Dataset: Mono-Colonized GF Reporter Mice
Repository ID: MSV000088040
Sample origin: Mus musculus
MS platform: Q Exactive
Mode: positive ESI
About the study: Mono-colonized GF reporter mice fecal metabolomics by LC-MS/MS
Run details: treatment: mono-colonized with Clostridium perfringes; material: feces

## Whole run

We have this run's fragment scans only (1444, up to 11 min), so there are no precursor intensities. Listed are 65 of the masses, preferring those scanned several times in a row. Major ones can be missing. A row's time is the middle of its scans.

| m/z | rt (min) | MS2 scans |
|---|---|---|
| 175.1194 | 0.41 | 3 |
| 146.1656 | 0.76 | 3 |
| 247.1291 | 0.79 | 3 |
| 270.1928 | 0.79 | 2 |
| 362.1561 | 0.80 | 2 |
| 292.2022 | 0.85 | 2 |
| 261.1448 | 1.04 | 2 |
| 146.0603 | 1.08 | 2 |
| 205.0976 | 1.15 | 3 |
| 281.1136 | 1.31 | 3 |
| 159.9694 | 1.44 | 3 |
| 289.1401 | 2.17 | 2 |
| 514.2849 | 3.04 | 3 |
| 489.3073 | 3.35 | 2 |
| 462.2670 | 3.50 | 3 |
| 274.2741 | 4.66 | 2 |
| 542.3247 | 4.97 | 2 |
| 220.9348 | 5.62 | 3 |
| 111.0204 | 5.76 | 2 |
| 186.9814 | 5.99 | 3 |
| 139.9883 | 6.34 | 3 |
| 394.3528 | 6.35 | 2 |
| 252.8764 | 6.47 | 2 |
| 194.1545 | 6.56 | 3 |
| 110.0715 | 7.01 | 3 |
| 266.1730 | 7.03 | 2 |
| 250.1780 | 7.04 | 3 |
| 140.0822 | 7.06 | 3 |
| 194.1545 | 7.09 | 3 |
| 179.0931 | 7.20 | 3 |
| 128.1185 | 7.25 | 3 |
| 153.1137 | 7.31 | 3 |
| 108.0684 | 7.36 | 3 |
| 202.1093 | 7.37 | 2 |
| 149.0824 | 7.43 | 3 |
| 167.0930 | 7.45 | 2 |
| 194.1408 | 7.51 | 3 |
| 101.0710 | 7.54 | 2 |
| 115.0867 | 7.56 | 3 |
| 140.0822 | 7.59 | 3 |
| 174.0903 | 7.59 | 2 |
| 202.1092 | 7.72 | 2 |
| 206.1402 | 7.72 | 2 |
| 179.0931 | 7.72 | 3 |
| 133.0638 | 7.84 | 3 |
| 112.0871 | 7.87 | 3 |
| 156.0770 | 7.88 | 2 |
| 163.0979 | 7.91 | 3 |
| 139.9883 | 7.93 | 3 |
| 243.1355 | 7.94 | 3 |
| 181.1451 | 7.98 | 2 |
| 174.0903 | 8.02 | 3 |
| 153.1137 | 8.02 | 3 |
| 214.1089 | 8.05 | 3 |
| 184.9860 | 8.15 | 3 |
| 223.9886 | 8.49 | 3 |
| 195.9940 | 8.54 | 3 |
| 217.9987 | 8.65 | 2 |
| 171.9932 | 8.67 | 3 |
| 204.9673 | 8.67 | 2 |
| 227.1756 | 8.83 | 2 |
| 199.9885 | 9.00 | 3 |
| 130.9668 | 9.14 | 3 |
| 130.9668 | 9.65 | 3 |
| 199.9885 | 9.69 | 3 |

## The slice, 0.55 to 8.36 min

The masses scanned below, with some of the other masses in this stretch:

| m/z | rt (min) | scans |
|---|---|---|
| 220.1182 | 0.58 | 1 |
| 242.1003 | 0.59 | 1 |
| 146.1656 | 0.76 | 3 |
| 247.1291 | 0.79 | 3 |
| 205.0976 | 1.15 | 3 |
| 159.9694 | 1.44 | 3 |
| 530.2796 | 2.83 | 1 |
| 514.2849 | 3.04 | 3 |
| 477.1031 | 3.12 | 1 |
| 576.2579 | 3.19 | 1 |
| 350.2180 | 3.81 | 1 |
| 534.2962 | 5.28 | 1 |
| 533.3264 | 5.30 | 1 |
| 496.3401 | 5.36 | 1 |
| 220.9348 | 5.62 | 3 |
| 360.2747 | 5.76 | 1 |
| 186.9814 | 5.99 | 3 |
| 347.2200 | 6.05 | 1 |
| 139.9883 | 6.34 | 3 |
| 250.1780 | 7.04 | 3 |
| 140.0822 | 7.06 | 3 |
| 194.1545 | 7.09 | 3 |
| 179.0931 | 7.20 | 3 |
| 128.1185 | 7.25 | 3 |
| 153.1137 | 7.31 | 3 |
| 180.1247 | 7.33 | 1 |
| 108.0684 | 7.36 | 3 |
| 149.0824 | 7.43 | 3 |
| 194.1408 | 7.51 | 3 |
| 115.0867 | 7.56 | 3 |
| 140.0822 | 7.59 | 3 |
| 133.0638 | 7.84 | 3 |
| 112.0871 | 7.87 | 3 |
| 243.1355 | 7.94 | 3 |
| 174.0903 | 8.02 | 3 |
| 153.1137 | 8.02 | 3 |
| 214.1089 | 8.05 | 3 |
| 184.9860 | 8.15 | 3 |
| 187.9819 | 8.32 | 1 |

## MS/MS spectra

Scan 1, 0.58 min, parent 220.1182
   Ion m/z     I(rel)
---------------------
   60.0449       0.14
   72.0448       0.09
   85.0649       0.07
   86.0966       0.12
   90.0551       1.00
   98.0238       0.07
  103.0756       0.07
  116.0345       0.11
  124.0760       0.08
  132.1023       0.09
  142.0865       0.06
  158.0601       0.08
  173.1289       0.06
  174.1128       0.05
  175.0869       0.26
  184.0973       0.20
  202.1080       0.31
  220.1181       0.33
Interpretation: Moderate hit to pantothenic acid, CC(C)(CO)C(O)C(=O)NCCC(=O)O; C9H17NO5 as [M+H]+. The formula is firmer than the structure. Compound class: Organic oxygen compounds > Organooxygen compounds.
Annotated peaks: 72.0448 C3H6NO+ | 85.0649 C5H9O+ | 86.0966 C5H12N+ | 90.0551 C3H8NO2+ | 98.0238 C4H4NO2+ | 103.0756 C5H11O2+ | 116.0345 C4H6NO3+ | 124.0760 C7H10NO+ | 142.0865 C7H12NO2+ (loss of C2H6O3) | 174.1128 C8H16NO3+ (loss of CH2O2) | 184.0973 C9H14NO3+ (loss of 2 H2O) | 202.1080 C9H16NO4+ (loss of H2O) | 220.1181 precursor

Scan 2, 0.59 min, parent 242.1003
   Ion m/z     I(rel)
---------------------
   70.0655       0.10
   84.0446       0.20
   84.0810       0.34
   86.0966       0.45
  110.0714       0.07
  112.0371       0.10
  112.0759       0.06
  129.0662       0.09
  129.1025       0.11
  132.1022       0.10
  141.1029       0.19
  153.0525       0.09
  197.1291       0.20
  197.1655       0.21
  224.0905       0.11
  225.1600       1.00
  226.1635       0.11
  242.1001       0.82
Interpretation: Appears at about the same time as scan 1, and the two masses fit one molecule, C9H17NO5, as [M+H]+ there and [M+Na]+ here. The ion is then C9H17NNaO5+.

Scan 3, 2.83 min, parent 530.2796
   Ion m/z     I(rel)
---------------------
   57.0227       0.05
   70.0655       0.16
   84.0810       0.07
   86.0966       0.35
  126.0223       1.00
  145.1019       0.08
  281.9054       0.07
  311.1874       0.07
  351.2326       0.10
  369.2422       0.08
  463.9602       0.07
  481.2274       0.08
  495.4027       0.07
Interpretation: Best ion formula, uncertain: C26H44NO8S+. (p = 0.76).
Annotated peaks: 70.0655 C4H8N+ | 84.0810 C5H10N+ | 86.0966 C5H12N+ | 126.0223 C2H8NO3S+ | 145.1019 C11H13+ | 351.2326 C24H31O2+ | 369.2422 C24H33O3+ | 481.2274 C25H37O7S+

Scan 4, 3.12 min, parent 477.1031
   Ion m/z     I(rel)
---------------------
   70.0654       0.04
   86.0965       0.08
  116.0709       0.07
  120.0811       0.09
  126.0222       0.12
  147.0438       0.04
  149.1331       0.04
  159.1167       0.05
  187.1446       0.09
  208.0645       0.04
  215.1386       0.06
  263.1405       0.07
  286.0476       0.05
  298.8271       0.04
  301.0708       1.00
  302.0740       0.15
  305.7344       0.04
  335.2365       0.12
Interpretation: Likely formula C22H20O12 ([M+H]+, ion C22H21O12+). (p = 0.77). Likely class: Flavonoids.
Annotated peaks: 159.1167 C12H15+ | 301.0708 C16H13O6+

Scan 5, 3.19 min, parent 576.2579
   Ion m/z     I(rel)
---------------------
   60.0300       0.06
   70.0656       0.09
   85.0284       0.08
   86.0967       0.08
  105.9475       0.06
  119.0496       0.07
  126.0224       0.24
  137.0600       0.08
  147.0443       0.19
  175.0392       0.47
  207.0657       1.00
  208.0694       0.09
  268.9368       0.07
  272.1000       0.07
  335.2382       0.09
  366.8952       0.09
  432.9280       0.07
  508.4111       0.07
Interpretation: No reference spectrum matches. No formula scored well. Small ions: 86.0967 C5H12N+, 85.0284 C4H5O2+, 70.0656 C4H8N+.

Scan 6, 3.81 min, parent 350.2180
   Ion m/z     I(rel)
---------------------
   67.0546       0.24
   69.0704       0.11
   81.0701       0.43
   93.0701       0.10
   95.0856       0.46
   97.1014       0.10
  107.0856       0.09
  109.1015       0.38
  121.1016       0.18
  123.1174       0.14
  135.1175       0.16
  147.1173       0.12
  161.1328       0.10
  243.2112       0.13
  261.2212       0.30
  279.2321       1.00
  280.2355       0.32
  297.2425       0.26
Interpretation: Ion formula C16H32NO7+; adduct and structure open. This ion alone may not settle the call. (p = 0.90).
Annotated peaks: 67.0546 C5H7+ | 69.0704 C5H9+ | 81.0701 C6H9+ | 93.0701 C7H9+ | 95.0856 C7H11+ | 97.1014 C7H13+ | 107.0856 C8H11+ | 109.1015 C8H13+ | 121.1016 C9H13+ | 123.1174 C9H15+ | 135.1175 C10H15+ | 147.1173 C11H15+ | 161.1328 C12H17+

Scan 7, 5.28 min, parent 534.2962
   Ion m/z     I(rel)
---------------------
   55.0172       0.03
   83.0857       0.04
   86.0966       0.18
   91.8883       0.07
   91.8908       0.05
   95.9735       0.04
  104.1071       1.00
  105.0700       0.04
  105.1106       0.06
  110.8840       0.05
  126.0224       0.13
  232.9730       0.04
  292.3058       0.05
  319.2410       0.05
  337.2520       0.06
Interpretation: Probably LPC 16:0, C24H50NO7P, as [M+K]+. (p = 0.71).
Annotated peaks: 83.0857 C6H11+ | 86.0966 C5H12N+ | 104.1071 C5H14NO+

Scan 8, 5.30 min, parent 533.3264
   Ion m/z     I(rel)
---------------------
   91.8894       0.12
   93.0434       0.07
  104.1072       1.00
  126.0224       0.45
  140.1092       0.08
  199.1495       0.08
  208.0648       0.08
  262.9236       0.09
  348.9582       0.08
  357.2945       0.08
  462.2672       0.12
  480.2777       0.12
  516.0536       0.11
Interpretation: Best ion formula, uncertain: C26H49N2O7S+. (p = 0.70).
Chance of each structure for C26H45NO7S [M+NH4]+: CC(CCC(=O)NCCS(=O)(=O)O)C1CCC2C3(O)CCC4CC(O)CCC4(C)C3CC(O)C12C, p=6% | CC(CCC(=O)NCCS(=O)(=O)O)C1CCC2(O)C3C(O)CC4CC(O)CCC4(C)C3CCC12C, p=4% | Taurocholic acid, CC(CCC(=O)NCCS(=O)(=O)O)C1CCC2C3C(O)CC4CC(O)CCC4(C)C3CC(O)C12C, p=3% | not listed, p=87%
Annotated peaks: 104.1072 C5H14NO+ | 126.0224 C2H8NO3S+ | 199.1495 C15H19+ | 208.0648 C7H14NO4S+ | 357.2945 C20H41N2OS+ | 462.2672 C26H40NO4S+ | 480.2777 C26H42NO5S+ (loss of 2 H2O + NH3)

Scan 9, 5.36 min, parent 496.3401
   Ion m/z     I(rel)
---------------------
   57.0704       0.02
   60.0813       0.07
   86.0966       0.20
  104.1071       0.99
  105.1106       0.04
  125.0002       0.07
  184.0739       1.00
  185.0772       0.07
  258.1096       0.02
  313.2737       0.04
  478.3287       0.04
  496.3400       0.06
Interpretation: Appears at about the same time as scan 7, and together they fit one molecule, C24H50NO7P, as [M+K]+ there and [M+H]+ here. Level 3: LPC 16:0 | C24H50NO7P | [M+H]+. The spectrum gives chain length, not branching or attachment site.
Annotated peaks: 60.0813 C3H10N+ | 86.0966 C5H12N+ | 104.1071 C5H14NO+ | 125.0002 C2H6O4P+ | 184.0739 C5H15NO4P+ | 313.2737 C19H37O3+ | 478.3287 C24H49NO6P+ (loss of H2O) | 496.3400 precursor

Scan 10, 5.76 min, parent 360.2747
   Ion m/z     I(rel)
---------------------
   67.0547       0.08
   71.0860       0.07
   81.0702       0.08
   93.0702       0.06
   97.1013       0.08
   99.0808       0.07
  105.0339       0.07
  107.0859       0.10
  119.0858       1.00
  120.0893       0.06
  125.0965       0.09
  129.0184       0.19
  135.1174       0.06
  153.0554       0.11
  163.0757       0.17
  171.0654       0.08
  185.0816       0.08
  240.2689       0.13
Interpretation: Best ion formula, uncertain: C19H38NO5+. (p = 0.53).
Annotated peaks: 67.0547 C5H7+ | 71.0860 C5H11+ | 81.0702 C6H9+ | 93.0702 C7H9+ | 97.1013 C7H13+ | 99.0808 C6H11O+ | 105.0339 C7H5O+ | 107.0859 C8H11+ | 119.0858 C9H11+ | 125.0965 C8H13O+ | 129.0184 C5H5O4+ | 135.1174 C10H15+ | 153.0554 C8H9O3+ | 163.0757 C10H11O2+ | 171.0654 C8H11O4+ | 185.0816 C9H13O4+ | 240.2689 C16H34N+

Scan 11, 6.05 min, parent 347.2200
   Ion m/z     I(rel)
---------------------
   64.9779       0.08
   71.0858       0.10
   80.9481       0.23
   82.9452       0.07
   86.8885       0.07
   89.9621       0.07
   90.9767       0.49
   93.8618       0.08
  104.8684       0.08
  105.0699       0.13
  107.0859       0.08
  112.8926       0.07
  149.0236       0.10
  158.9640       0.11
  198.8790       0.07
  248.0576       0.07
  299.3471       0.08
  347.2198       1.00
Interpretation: Best ion formula, uncertain: C19H32NaO4+. This ion alone may not settle the call.

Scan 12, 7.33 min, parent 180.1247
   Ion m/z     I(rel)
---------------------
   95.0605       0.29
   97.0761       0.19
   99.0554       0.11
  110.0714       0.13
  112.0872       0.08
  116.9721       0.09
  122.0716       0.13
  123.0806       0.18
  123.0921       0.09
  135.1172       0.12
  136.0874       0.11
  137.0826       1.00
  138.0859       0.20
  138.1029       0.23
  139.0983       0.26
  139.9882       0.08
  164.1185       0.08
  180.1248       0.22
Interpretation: Best ion formula, uncertain: C8H14N5+. (p = 0.58).
Annotated peaks: 95.0605 C5H7N2+ (loss of C3H7N3) | 97.0761 C5H9N2+ (loss of C3H5N3) | 110.0714 C5H8N3+ (loss of C3H6N2) | 112.0872 C5H10N3+ (loss of C3H4N2) | 122.0716 C6H8N3+ (loss of C2H6N2) | 123.0921 C7H11N2+ (loss of CH3N3) | 136.0874 C7H10N3+ (loss of CH4N2) | 137.0826 C6H9N4+ (loss of C2H5N) | 138.1029 C7H12N3+ (loss of CH2N2) | 139.0983 C6H11N4+ (loss of C2H3N) | 180.1248 precursor

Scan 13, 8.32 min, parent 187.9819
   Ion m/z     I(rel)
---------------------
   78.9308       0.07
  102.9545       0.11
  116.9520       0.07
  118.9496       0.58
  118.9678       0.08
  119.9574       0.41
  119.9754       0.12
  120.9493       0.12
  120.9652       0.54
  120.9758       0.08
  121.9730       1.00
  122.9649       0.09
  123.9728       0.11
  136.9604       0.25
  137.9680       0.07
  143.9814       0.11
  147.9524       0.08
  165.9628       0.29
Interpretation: Likely inorganic or metal-containing ion. (p = 0.80)

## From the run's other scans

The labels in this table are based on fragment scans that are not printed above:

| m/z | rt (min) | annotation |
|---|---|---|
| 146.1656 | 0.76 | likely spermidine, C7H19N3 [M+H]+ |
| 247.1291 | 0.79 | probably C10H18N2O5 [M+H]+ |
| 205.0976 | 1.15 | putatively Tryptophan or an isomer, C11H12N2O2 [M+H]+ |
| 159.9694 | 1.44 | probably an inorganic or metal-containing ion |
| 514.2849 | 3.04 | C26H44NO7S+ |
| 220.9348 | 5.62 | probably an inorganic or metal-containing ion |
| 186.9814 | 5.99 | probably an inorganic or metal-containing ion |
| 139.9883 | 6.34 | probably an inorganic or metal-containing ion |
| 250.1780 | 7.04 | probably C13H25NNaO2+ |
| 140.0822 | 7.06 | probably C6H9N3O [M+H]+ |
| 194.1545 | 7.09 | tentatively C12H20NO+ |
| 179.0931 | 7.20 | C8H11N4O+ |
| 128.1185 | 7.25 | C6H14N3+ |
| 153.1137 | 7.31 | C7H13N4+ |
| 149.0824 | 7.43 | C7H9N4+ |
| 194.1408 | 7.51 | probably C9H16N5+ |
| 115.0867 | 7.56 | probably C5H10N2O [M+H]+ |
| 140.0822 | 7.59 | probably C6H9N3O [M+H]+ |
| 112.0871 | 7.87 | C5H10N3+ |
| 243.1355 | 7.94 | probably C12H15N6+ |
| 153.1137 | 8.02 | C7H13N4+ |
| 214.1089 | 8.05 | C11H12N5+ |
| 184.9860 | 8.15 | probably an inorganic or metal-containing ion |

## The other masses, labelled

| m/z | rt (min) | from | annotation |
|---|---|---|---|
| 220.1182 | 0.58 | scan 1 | tentatively pantothenic acid or an isomer, C9H17NO5 [M+H]+ |
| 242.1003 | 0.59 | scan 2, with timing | probably [M+Na]+ of the molecule that gives 220.1182 (tentatively pantothenic acid or an isomer) |
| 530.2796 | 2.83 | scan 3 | tentatively C26H44NO8S+ |
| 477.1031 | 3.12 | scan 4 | probably C22H20O12 [M+H]+ |
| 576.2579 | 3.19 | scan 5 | unlabelled |
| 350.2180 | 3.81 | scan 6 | probably C16H32NO7+ |
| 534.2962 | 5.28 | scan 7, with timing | probably [M+K]+ of the molecule that gives 496.3401 (LPC 16:0) |
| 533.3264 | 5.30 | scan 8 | tentatively C26H49N2O7S+ |
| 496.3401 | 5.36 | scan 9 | LPC 16:0, C24H50NO7P [M+H]+ |
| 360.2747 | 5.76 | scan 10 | tentatively C19H38NO5+ |
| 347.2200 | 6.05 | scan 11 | tentatively C19H32NaO4+ |
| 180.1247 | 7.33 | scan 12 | tentatively C8H14N5+ |
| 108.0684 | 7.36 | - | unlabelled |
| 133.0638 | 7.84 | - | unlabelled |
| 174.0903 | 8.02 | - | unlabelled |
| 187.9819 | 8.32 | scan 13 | probably an inorganic or metal-containing ion |

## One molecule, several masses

- At 0.58 min, 2 masses probably come from one molecule, tentatively pantothenic acid or an isomer (C9H17NO5): 220.1182 [M+H]+ and 242.1003 [M+Na]+.
- At 5.36 min, 2 masses probably come from one molecule, LPC 16:0 (C24H50NO7P): 496.3401 [M+H]+ and 534.2962 [M+K]+.